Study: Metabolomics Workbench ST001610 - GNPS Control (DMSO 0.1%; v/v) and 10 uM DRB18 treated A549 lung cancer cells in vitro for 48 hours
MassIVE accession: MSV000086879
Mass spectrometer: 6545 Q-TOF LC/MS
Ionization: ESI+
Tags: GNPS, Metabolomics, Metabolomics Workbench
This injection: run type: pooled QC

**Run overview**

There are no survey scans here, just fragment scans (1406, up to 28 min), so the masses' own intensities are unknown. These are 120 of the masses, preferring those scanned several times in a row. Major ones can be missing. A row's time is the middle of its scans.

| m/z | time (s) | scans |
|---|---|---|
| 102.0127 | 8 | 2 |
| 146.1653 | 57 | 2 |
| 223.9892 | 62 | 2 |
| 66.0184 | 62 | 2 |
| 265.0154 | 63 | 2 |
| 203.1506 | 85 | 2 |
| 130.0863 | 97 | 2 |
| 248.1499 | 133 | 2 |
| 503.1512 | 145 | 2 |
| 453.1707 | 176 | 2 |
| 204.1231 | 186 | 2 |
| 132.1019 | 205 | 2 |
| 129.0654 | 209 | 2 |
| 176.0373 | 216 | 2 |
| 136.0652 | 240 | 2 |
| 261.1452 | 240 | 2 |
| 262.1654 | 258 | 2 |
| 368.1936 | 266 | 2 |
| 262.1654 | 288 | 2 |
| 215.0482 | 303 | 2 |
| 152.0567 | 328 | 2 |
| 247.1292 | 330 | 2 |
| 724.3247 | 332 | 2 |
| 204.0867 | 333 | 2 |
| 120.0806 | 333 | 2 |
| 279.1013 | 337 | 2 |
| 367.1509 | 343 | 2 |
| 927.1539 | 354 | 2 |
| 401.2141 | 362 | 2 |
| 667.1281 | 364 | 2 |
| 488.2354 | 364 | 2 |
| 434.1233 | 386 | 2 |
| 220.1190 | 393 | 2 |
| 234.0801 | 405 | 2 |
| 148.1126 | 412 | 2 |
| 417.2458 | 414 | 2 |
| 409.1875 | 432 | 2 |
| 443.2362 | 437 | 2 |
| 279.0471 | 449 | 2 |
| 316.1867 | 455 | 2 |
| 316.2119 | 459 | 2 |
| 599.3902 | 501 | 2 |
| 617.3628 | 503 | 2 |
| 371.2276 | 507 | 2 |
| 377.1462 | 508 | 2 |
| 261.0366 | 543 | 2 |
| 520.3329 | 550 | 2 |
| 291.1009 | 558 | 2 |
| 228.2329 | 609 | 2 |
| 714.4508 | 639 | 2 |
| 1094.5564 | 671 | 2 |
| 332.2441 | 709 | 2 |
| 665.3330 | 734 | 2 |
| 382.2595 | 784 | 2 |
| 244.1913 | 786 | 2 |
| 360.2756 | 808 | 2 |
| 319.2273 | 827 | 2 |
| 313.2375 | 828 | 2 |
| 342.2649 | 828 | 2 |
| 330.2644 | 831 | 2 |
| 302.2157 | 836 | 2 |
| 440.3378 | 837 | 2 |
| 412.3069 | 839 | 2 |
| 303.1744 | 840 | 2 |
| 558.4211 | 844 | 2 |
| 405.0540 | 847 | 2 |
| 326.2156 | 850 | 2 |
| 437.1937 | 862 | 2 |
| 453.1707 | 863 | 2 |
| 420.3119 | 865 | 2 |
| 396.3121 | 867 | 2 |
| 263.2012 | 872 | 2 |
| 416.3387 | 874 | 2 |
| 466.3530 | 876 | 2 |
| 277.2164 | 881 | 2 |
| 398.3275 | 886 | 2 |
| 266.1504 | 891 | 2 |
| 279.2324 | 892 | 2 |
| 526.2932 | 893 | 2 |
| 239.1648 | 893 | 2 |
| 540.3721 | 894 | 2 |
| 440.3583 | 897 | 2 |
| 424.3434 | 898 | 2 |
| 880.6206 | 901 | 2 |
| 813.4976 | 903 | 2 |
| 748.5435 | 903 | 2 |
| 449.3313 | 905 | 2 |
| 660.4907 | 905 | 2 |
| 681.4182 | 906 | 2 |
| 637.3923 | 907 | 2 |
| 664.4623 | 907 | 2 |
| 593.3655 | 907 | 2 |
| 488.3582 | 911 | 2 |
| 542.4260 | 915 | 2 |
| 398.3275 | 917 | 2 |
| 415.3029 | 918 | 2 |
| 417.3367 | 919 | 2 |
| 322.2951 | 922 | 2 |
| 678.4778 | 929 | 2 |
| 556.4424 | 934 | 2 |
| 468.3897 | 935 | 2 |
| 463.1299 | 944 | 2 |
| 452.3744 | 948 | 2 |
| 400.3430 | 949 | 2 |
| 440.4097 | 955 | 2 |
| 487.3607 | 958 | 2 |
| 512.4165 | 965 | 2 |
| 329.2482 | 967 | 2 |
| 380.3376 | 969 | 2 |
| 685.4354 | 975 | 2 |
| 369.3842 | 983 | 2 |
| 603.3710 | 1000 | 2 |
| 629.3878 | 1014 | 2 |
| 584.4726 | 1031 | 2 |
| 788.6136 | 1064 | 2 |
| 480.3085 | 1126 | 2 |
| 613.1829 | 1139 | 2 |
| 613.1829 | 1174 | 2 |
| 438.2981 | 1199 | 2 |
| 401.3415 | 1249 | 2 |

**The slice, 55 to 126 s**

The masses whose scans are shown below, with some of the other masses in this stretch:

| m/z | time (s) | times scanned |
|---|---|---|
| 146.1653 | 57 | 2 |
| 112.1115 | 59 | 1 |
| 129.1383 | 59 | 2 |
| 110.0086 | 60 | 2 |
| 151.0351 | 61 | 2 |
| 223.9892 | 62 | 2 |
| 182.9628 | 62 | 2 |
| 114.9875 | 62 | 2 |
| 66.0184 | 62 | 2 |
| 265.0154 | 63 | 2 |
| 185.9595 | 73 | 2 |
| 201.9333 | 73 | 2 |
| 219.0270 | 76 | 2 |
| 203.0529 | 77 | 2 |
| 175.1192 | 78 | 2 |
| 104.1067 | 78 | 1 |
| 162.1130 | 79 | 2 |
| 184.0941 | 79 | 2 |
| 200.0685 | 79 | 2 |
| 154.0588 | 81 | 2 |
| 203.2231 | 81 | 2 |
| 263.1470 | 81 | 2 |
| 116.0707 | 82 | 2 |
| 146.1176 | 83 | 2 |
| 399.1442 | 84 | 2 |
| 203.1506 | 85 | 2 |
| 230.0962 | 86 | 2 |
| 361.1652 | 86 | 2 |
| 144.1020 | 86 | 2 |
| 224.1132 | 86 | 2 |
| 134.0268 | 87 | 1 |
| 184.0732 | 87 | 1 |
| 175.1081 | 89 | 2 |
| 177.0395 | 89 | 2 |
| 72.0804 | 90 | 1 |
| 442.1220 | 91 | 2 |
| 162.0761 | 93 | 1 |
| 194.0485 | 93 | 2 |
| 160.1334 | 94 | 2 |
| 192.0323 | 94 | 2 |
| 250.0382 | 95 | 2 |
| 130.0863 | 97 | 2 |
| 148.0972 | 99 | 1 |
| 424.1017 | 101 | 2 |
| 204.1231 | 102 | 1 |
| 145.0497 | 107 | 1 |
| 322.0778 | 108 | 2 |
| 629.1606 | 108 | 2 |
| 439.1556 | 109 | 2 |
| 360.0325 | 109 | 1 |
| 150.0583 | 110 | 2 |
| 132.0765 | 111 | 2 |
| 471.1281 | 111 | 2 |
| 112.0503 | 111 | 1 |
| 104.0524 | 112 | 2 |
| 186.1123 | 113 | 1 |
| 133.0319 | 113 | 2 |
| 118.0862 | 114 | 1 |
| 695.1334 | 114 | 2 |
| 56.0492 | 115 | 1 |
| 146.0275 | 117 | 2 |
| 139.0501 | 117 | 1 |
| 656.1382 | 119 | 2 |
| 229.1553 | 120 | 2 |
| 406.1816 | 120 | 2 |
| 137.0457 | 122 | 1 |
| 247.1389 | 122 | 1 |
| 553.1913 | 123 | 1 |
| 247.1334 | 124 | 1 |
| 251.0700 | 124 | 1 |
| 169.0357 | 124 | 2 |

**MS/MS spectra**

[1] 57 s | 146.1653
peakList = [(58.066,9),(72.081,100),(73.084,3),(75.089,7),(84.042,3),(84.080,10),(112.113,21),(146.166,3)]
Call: spermidine, C7H19N3, [M+H]+, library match (level 2). SMILES NCCCCNCCCN Regioisomers cannot be ruled out by MS2. Class: Organic nitrogen compounds / Organonitrogen compounds.
Peak assignments: 58.066 = C3H8N+ (C4H12N2 lost); 72.081 = C4H10N+ (piece *CCCCN); 146.166 = C7H20N3+ precursor

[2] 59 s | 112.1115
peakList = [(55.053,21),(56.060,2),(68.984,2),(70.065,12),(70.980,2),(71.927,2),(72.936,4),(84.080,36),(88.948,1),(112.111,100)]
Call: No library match. No confident formula. Losses from the precursor: C2H4 to 84.080, C3H6 to 70.065. Low-mass fragments fit 70.065 C4H8N+.

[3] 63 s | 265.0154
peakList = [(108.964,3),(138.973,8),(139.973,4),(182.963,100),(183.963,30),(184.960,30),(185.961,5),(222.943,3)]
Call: Likely inorganic or metal-containing ion. (p = 0.80)

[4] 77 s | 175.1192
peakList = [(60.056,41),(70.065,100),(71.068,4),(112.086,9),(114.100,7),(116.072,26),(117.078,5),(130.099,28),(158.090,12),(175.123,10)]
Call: [M+H]+, C6H14N4O2, N=C(N)NCCCC(N)C(=O)O, Arginine [level 2] Isomers are not excluded.
Peak assignments: 70.065 = C4H8N+

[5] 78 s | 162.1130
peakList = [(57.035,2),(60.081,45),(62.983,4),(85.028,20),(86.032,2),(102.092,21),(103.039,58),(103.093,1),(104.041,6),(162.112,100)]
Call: Composition C7H16NO3+; not identified further. (p = 1.00).
Peak assignments: 60.081 = C3H10N+; 85.028 = C4H5O2+; 102.092 = C5H12NO+ (C2H4O2 lost); 103.039 = C4H7O3+ (C3H9N lost); 162.112 = C7H16NO3+ precursor

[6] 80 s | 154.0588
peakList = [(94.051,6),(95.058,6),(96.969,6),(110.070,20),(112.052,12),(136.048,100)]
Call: [M+Na]+ of C4H9N3O2, probably Creatine, CN(CC(=O)O)C(=N)N. This ion alone may not settle the call. (p = 0.76).
Peak assignments: 95.058 = C3H8N2Na+ (CHNO2 lost); 136.048 = C4H7N3NaO+ (H2O lost)

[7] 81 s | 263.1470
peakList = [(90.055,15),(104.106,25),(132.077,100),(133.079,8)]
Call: Comes out with scan 6, and the two masses fit one molecule, C4H9N3O2, as [M+Na]+ there and [2M+H]+ here. That would make the ion C8H19N6O4+.
Peak assignments: 90.055 = C3H8NO2+; 104.106 = C5H14NO+; 132.077 = C4H10N3O2+

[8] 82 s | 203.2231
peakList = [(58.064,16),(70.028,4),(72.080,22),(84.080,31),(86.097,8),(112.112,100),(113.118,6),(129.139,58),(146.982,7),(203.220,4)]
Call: [M+H]+ of Spermine (C10H26N4); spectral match. NCCCNCCCCNCCCN. Class: Organic nitrogen compounds / Organonitrogen compounds.
Peak assignments: 72.080 = C4H10N+; 84.080 = C5H10N+; 129.139 = C7H17N2+ (piece *CCCCNCCCN)

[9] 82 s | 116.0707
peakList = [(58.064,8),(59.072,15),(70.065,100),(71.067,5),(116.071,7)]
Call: Composition C5H10NO2+; not identified further. Possibly formed in the source. (p = 1.00).
Peak assignments: 58.064 = C3H8N+ (C2H2O2 lost); 70.065 = C4H8N+ (CH2O2 lost); 116.071 = C5H10NO2+ precursor

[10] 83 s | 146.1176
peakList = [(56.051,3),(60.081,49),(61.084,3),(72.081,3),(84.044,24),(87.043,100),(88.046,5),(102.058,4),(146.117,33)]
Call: Composition C7H16NO2+; not identified further. (p = 1.00).
Peak assignments: 60.081 = C3H10N+ (C4H6O2 lost); 84.044 = C4H6NO+; 87.043 = C4H7O2+ (C3H9N lost); 146.117 = C7H16NO2+ precursor

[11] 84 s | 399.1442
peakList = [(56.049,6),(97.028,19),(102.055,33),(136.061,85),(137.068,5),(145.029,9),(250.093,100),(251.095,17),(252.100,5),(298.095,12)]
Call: [M]+ of S-adenosyl-L-methionine (C15H23N6O5S); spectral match. C[S+](CCC(N)C(=O)O)CC1OC(n2cnc3c(N)ncnc32)C(O)C1O.
Peak assignments: 56.049 = C3H6N+; 97.028 = C5H5O2+; 102.055 = C4H8NO2+ (piece *CCC(N)C(=O)O); 136.061 = C5H6N5+ protonated adenine; 250.093 = C10H12N5O3+ (piece *CC1OC(n2cnc3c(N)ncnc32)C(O)C1O)

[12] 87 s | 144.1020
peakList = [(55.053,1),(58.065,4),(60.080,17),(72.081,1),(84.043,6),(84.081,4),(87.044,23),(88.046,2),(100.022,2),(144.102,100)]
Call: Composition C7H14NO2+; not identified further. (p = 0.98).
Peak assignments: 55.053 = C4H7+ (C3H7NO2 lost); 58.065 = C3H8N+ (C4H6O2 lost); 60.080 = C3H10N+ (C4H4O2 lost); 72.081 = C4H10N+ (C3H4O2 lost); 84.081 = C5H10N+ (C2H4O2 lost); 87.044 = C4H7O2+ (C3H7N lost); 144.102 = C7H14NO2+ precursor

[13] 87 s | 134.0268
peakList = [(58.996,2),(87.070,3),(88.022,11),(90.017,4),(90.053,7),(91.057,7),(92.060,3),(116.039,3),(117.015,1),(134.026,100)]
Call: Ion formula probably C4H8NO2S+. A better scan would help confirm this.

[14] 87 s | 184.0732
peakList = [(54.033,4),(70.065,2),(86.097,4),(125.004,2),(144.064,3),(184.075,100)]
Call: Ion formula probably C5H15NO4P+. (p = 0.55). Likely class: Organic phosphoric acids and derivatives.
Peak assignments: 54.033 = C3H4N+; 70.065 = C4H8N+; 86.097 = C5H12N+ (H3PO4 lost); 184.075 = C5H15NO4P+ precursor

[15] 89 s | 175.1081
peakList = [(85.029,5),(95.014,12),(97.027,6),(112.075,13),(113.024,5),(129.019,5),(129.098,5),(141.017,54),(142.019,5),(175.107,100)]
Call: Composition C7H15N2O3+; not identified further. A better scan would help confirm this.

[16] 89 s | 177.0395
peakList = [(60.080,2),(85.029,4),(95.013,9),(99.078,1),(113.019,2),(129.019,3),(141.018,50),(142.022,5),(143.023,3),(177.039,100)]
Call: Ascorbic acid, C6H8O6, [M+H]+, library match (level 2). SMILES O1C(=O)C(O)=C(O)C1C(O)CO Alternative with the same formula: OCC(O)c1oc(O)c(O)c1O. Belongs to Dihydrofurans.
Peak assignments: 85.029 = C4H5O2+ (C2H4O4 lost); 95.013 = C5H3O2+; 129.019 = C5H5O4+ (CH4O2 lost); 141.018 = C6H5O4+ (2 H2O lost); 177.039 = C6H9O6+ precursor

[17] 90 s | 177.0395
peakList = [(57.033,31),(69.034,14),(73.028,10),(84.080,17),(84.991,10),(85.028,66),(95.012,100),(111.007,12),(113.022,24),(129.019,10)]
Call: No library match. No confident formula. Losses from the precursor: CH2O2 + H2O to 113.022. Low-mass fragments fit 129.019 C5H5O4+, 85.028 C4H5O2+, 73.028 C3H5O2+, 69.034 C4H5O+, 57.033 C3H5O+.

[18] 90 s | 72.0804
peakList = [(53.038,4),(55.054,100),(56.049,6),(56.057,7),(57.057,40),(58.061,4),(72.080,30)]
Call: Likely formula C4H9N ([M+H]+, ion C4H10N+). (p = 0.90).
Structure candidates for C4H9N [M+H]+, most likely first: Pyrrolidine, C1CCNC1, p=0.32; cyclopropyl(methanidyl)azanium, [CH2-][NH2+]C1CC1, p=0.06; methanidyl(prop-2-enyl)azanium, C=CC[NH2+][CH2-], p=0.05; 1-methanidylazetidin-1-ium, [CH2-][NH+]1CCC1, p=0.05; N-methylprop-1-en-2-amine, C=C(C)NC, p=0.04; none of these, p=0.48
Peak assignments: 55.054 = C4H7+ (NH3 lost); 56.049 = C3H6N+ (CH4 lost); 72.080 = C4H10N+ precursor

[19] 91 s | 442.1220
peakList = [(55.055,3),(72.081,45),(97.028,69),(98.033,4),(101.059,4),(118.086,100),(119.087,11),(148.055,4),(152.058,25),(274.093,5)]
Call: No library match. No confident formula. Low-mass fragments fit 118.086 C5H12NO2+, 72.081 C4H10N+.

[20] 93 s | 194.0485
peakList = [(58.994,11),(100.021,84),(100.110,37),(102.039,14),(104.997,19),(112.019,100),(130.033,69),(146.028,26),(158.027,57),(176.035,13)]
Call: Ion formula probably C6H12NO4S+. The call may need more than this one scan.

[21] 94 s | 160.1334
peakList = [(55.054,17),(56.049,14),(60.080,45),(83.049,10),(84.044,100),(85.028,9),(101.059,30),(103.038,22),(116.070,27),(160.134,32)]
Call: Composition C8H18NO2+; not identified further. (p = 1.00).
Peak assignments: 55.054 = C4H7+; 56.049 = C3H6N+; 60.080 = C3H10N+; 83.049 = C5H7O+; 84.044 = C4H6NO+; 85.028 = C4H5O2+; 101.059 = C5H9O2+ (C3H9N lost); 116.070 = C5H10NO2+ (C3H8 lost); 160.134 = C8H18NO2+ precursor

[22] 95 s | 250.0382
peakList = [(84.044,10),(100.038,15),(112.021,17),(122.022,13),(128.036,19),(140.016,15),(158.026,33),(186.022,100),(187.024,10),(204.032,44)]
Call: Likely formula C8H11NO6S ([M+H]+, ion C8H12NO6S+). (p = 0.81). Likely class: Carboxylic acids and derivatives.
Structure candidates for C8H11NO6S [M+H]+, most likely first: 2-(2-carboxyethyl)-1,3-thiazolidine-2,4-dicarboxylic acid, O=C(O)CCC1(C(=O)O)NC(C(=O)O)CS1, p=0.37; none of these, p=0.63
Peak assignments: 84.044 = C4H6NO+; 112.021 = C5H6NS+; 140.016 = C6H6NOS+; 186.022 = C7H8NO3S+ (CH2O2 + H2O lost); 204.032 = C7H10NO4S+ (CH2O2 lost)

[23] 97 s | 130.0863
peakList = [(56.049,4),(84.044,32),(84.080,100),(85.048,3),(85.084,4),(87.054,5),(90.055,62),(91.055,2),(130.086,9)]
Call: Composition C6H12NO2+; not identified further. (p = 1.00). Likely class: Carboxylic acids and derivatives.
Peak assignments: 56.049 = C3H6N+ (C3H6O2 lost); 84.044 = C4H6NO+ (C2H6O lost); 84.080 = C5H10N+ (CH2O2 lost); 90.055 = C3H8NO2+ (C3H4 lost); 130.086 = C6H12NO2+ precursor

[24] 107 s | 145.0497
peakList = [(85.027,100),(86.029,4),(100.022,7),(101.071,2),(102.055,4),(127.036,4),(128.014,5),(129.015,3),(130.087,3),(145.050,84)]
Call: Composition C6H9O4+; not identified further. A better scan would help confirm this. (p = 0.95).
Peak assignments: 85.027 = C4H5O2+ (C2H4O2 lost); 145.050 = C6H9O4+ precursor

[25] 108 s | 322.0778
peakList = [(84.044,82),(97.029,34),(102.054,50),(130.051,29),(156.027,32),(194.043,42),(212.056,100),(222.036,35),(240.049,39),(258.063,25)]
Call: Likely formula C11H15NO10 ([M+H]+, ion C11H16NO10+). (p = 0.95). Likely class: Carboxylic acids and derivatives.
Structure candidates for C11H15NO10 [M+H]+, most likely first: O=C(O)CCC(NC(=O)CC(O)(CC(=O)O)C(=O)O)C(=O)O, p=0.18; O=C(O)CCC(NC(=O)C(O)(CC(=O)O)CC(=O)O)C(=O)O, p=0.09; NC(CCC(=O)O)C(=O)OC(CC(=O)O)(CC(=O)O)C(=O)O, p=0.07; none of these, p=0.66
Peak assignments: 84.044 = C4H6NO+; 97.029 = C5H5O2+; 102.054 = C4H8NO2+; 130.051 = C5H8NO3+; 212.056 = C9H10NO5+; 240.049 = C10H10NO6+

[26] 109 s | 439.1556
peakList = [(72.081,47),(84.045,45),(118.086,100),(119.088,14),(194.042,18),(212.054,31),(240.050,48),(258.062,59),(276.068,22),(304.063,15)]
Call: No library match. No confident formula. Low-mass fragments fit 118.086 C5H12NO2+, 84.045 C4H6NO+, 72.081 C4H10N+.

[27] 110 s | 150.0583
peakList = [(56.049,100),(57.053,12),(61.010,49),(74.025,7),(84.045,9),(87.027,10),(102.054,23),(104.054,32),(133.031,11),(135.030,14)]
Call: Methionine, C5H11NO2S, [M+H]+, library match (level 2). SMILES CSCCC(N)C(=O)O. Class: Organic acids and derivatives / Carboxylic acids and derivatives.
Peak assignments: 56.049 = C3H6N+ (C2H6O2S lost); 61.010 = C2H5S+ (C3H7NO2 lost); 84.045 = C4H6NO+; 87.027 = C4H7S+ (CH5NO2 lost); 102.054 = C4H8NO2+ (CH4S lost); 104.054 = C4H10NS+ (CH2O2 lost); 133.031 = C5H9O2S+ (NH3 lost)

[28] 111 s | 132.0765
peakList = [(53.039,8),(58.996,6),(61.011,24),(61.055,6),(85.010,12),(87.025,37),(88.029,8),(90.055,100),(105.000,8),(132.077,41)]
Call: Tentatively Creatine, CN(CC(=O)O)C(=N)N (C4H9N3O2, [M+H]+). (p = 0.67). Likely class: Carboxylic acids and derivatives.
Structure candidates for C4H9N3O2 [M+H]+, most likely first: Creatine, CN(CC(=O)O)C(=N)N, p=0.67; 2-carbamimidamidopropanoic acid, CC(NC(=N)N)C(=O)O, p=0.03; none of these, p=0.30
Peak assignments: 90.055 = C3H8NO2+ (CH2N2 lost); 132.077 = C4H10N3O2+ precursor

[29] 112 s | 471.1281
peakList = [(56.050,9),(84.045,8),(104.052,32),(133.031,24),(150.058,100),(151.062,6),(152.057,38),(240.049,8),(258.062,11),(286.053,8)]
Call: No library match. No confident formula. Low-mass fragments fit 84.045 C4H6NO+, 56.050 C3H6N+.

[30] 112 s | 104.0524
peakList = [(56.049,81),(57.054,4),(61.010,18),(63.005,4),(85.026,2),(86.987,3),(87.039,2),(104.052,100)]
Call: Likely formula C4H9NS ([M+H]+, ion C4H10NS+). (p = 0.90).
Structure candidates for C4H9NS [M+H]+, most likely first: CSCCC=N (in silico), p=0.17; 1-(methylsulfanylmethyl)aziridine, CSCN1CC1, p=0.10; N-(methylsulfanylmethyl)ethenamine, C=CNCSC, p=0.05; none of these, p=0.68
Peak assignments: 56.049 = C3H6N+ (CH4S lost); 61.010 = C2H5S+ (C2H5N lost); 104.052 = C4H10NS+ precursor

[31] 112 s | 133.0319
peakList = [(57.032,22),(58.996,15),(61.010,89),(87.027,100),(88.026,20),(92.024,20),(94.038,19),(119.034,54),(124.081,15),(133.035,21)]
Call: Appears at about the same time as scan 27, and the two masses fit one molecule, C5H11NO2S, as [M+H]+ there and [M+H-NH3]+ here. The ion is then C5H9O2S+.

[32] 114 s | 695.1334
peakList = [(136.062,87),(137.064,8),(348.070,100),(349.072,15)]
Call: Composition C20H29N10O14P2+; not identified further. (p = 0.98). Likely class: Purine nucleotides.
Peak assignments: 136.062 = C5H6N5+

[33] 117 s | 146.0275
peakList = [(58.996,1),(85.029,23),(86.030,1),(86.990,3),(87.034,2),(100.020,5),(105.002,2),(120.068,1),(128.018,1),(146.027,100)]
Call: Composition C5H8NO2S+; not identified further. (p = 0.97).
Peak assignments: 85.029 = C4H5O2+ (CH3NS lost); 86.990 = C3H3OS+ (C2H5NO lost); 146.027 = C5H8NO2S+ precursor

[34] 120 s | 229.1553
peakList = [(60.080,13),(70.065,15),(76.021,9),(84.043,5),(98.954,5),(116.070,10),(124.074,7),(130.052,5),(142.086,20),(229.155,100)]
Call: Ion formula probably C11H21N2O3+. A better scan would help confirm this.

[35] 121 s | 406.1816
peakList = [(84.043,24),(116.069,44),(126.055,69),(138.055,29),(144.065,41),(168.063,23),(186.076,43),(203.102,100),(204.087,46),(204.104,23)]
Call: Likely formula C16H27N3O9 ([M+H]+, ion C16H28N3O9+). (p = 0.94).
Structure candidates for C16H27N3O9 [M+H]+, most likely first: CC(=O)NC1C(OCC(N)C(=O)N2CCCC2C(=O)O)OC(CO)C(O)C1O (in silico), p=0.21; none of these, p=0.79
Peak assignments: 126.055 = C6H8NO2+; 138.055 = C7H8NO2+; 144.065 = C6H10NO3+; 186.076 = C8H12NO4+; 203.102 = C8H15N2O4+; 204.087 = C8H14NO5+

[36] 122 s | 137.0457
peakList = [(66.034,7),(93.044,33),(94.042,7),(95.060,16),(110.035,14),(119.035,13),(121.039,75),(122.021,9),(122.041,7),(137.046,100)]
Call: Likely formula C5H4N4O ([M+H]+, ion C5H5N4O+).

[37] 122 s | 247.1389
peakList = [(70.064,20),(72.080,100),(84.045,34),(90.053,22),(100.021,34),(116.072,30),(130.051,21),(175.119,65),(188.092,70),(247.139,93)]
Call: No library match. No confident formula. Low-mass fragments fit 84.045 C4H6NO+, 72.080 C4H10N+.

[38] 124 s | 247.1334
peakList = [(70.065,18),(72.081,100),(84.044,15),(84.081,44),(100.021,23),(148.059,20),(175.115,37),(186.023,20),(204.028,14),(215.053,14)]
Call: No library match. No confident formula. Low-mass fragments fit 84.081 C5H10N+, 84.044 C4H6NO+, 72.081 C4H10N+, 70.065 C4H8N+.

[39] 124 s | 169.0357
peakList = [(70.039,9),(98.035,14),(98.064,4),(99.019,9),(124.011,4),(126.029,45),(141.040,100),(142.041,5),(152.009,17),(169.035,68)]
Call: [M+H]+ of Uric acid (C5H4N4O3); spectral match. O=c1[nH]c(=O)c2[nH]c(=O)[nH]c2[nH]1.
Peak assignments: 98.035 = C3H4N3O+ (C2HNO2 lost); 99.019 = C3H3N2O2+ (C2H2N2O lost); 141.040 = C4H5N4O2+ (CO lost); 169.035 = C5H5N4O3+ precursor

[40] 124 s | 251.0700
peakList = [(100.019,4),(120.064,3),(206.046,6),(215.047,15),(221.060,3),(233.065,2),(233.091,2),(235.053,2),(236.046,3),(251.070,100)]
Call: Ion formula probably C8H15N2O5S+. A better scan would help confirm this.

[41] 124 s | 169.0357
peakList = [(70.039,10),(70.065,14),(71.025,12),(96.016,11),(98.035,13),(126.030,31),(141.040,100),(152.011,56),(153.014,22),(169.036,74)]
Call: [M+H]+ of C5H4N4O3, probably Uric acid, O=c1[nH]c(=O)c2[nH]c(O)nc2[nH]1. (p = 0.80). Likely class: Imidazopyrimidines. A better scan would help confirm this.
Structure candidates for C5H4N4O3 [M+H]+, most likely first: Uric acid, O=c1[nH]c(=O)c2[nH]c(O)nc2[nH]1, p=0.80; 2,4-dihydro-1H-pyrazolo[4,3-d]pyrimidine-3,5,7-trione, O=c1[nH]c(=O)c2[nH][nH]c(=O)c2[nH]1, p=0.03; none of these, p=0.17
Peak assignments: 98.035 = C3H4N3O+ (C2HNO2 lost); 126.030 = C4H4N3O2+ (HNCO lost); 141.040 = C4H5N4O2+ (CO lost); 169.036 = C5H5N4O3+ precursor

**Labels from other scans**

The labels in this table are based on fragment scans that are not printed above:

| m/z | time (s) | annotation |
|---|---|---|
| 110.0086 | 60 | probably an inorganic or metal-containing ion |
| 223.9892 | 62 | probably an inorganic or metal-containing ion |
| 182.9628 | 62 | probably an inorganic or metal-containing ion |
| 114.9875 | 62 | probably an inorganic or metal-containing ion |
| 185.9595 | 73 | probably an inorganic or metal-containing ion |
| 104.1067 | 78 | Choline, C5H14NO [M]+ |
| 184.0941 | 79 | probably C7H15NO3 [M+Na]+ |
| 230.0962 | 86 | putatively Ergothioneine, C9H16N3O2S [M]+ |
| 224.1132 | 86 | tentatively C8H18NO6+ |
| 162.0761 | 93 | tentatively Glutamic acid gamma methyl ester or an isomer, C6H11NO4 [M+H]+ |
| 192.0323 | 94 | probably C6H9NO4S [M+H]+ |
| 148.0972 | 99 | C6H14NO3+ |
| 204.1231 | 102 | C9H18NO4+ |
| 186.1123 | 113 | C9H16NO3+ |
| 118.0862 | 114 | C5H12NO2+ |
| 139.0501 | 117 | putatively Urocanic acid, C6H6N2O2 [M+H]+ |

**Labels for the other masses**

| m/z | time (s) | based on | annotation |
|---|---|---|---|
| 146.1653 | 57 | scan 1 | putatively spermidine, C7H19N3 [M+H]+ |
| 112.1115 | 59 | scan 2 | not assigned |
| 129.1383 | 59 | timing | probably [M+H-NH3]+ of the molecule that gives 146.1653 (putatively spermidine) |
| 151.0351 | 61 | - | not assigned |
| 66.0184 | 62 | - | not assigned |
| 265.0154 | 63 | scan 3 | probably an inorganic or metal-containing ion |
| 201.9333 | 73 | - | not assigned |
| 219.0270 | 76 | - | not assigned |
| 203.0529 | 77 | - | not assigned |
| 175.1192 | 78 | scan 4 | putatively Arginine, C6H14N4O2 [M+H]+ |
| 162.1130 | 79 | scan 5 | C7H16NO3+ |
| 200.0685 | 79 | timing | probably [M+K]+ of the molecule that gives 184.0941 (C7H15NO3) |
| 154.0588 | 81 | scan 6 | likely Creatine, C4H9N3O2 [M+Na]+ |
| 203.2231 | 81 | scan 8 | putatively Spermine, C10H26N4 [M+H]+ |
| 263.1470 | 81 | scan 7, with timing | probably [2M+H]+ of the molecule that gives 154.0588 (likely Creatine) |
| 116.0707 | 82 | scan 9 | C5H10NO2+ |
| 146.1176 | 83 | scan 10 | C7H16NO2+ |
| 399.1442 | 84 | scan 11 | putatively S-adenosyl-L-methionine, C15H23N6O5S [M]+ |
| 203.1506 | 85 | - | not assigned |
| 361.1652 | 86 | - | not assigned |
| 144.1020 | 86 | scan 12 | C7H14NO2+ |
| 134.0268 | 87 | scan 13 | tentatively C4H8NO2S+ |
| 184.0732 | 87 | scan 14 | tentatively C5H15NO4P+ |
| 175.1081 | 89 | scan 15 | probably C7H15N2O3+ |
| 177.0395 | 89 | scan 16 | putatively Ascorbic acid or an isomer, C6H8O6 [M+H]+ |
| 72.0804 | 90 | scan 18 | probably C4H9N [M+H]+ |
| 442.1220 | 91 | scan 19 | not assigned |
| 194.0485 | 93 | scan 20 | tentatively C6H12NO4S+ |
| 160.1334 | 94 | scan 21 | C8H18NO2+ |
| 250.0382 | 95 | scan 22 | probably C8H11NO6S [M+H]+ |
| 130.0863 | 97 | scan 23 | C6H12NO2+ |
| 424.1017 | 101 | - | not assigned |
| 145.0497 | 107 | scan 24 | probably C6H9O4+ |
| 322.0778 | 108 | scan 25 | probably C11H15NO10 [M+H]+ |
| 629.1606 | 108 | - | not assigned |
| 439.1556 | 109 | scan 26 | not assigned |
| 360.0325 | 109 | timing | probably [M+K]+ of the molecule that gives 322.0778 (C11H15NO10) |
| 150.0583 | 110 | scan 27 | putatively Methionine, C5H11NO2S [M+H]+ |
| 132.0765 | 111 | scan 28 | tentatively Creatine, C4H9N3O2 [M+H]+ |
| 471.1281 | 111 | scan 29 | not assigned |
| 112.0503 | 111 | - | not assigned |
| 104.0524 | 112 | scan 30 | probably C4H9NS [M+H]+ |
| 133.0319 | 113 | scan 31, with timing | probably [M+H-NH3]+ of the molecule that gives 150.0583 (putatively Methionine) |
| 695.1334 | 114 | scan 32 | C20H29N10O14P2+ |
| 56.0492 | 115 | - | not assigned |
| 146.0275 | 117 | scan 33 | C5H8NO2S+ |
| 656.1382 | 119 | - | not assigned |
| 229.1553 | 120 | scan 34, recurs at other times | tentatively C11H21N2O3+ (perhaps background, or a peak's tail) |
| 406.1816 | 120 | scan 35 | probably C16H27N3O9 [M+H]+ |
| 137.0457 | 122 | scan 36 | probably C5H4N4O [M+H]+ |
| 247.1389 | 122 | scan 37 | not assigned |
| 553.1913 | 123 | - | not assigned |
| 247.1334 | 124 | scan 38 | not assigned |
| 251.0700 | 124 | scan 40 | tentatively C8H15N2O5S+ |
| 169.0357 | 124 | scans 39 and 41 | putatively Uric acid, C5H4N4O3 [M+H]+ |

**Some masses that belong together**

- At 57 s, 2 masses probably come from one molecule, putatively spermidine (C7H19N3): 146.1653 [M+H]+ and 129.1383 [M+H-NH3]+.
- At 79 s, 2 masses probably come from one molecule, C7H15NO3: 184.0941 [M+Na]+ and 200.0685 [M+K]+.
- At 81 s, 2 masses probably come from one molecule, likely Creatine (C4H9N3O2): 154.0588 [M+Na]+ and 263.1470 [2M+H]+.
- At 108 s, 2 masses probably come from one molecule, C11H15NO10: 322.0778 [M+H]+ and 360.0325 [M+K]+.
- At 110 s, 2 masses probably come from one molecule, putatively Methionine (C5H11NO2S): 150.0583 [M+H]+ and 133.0319 [M+H-NH3]+.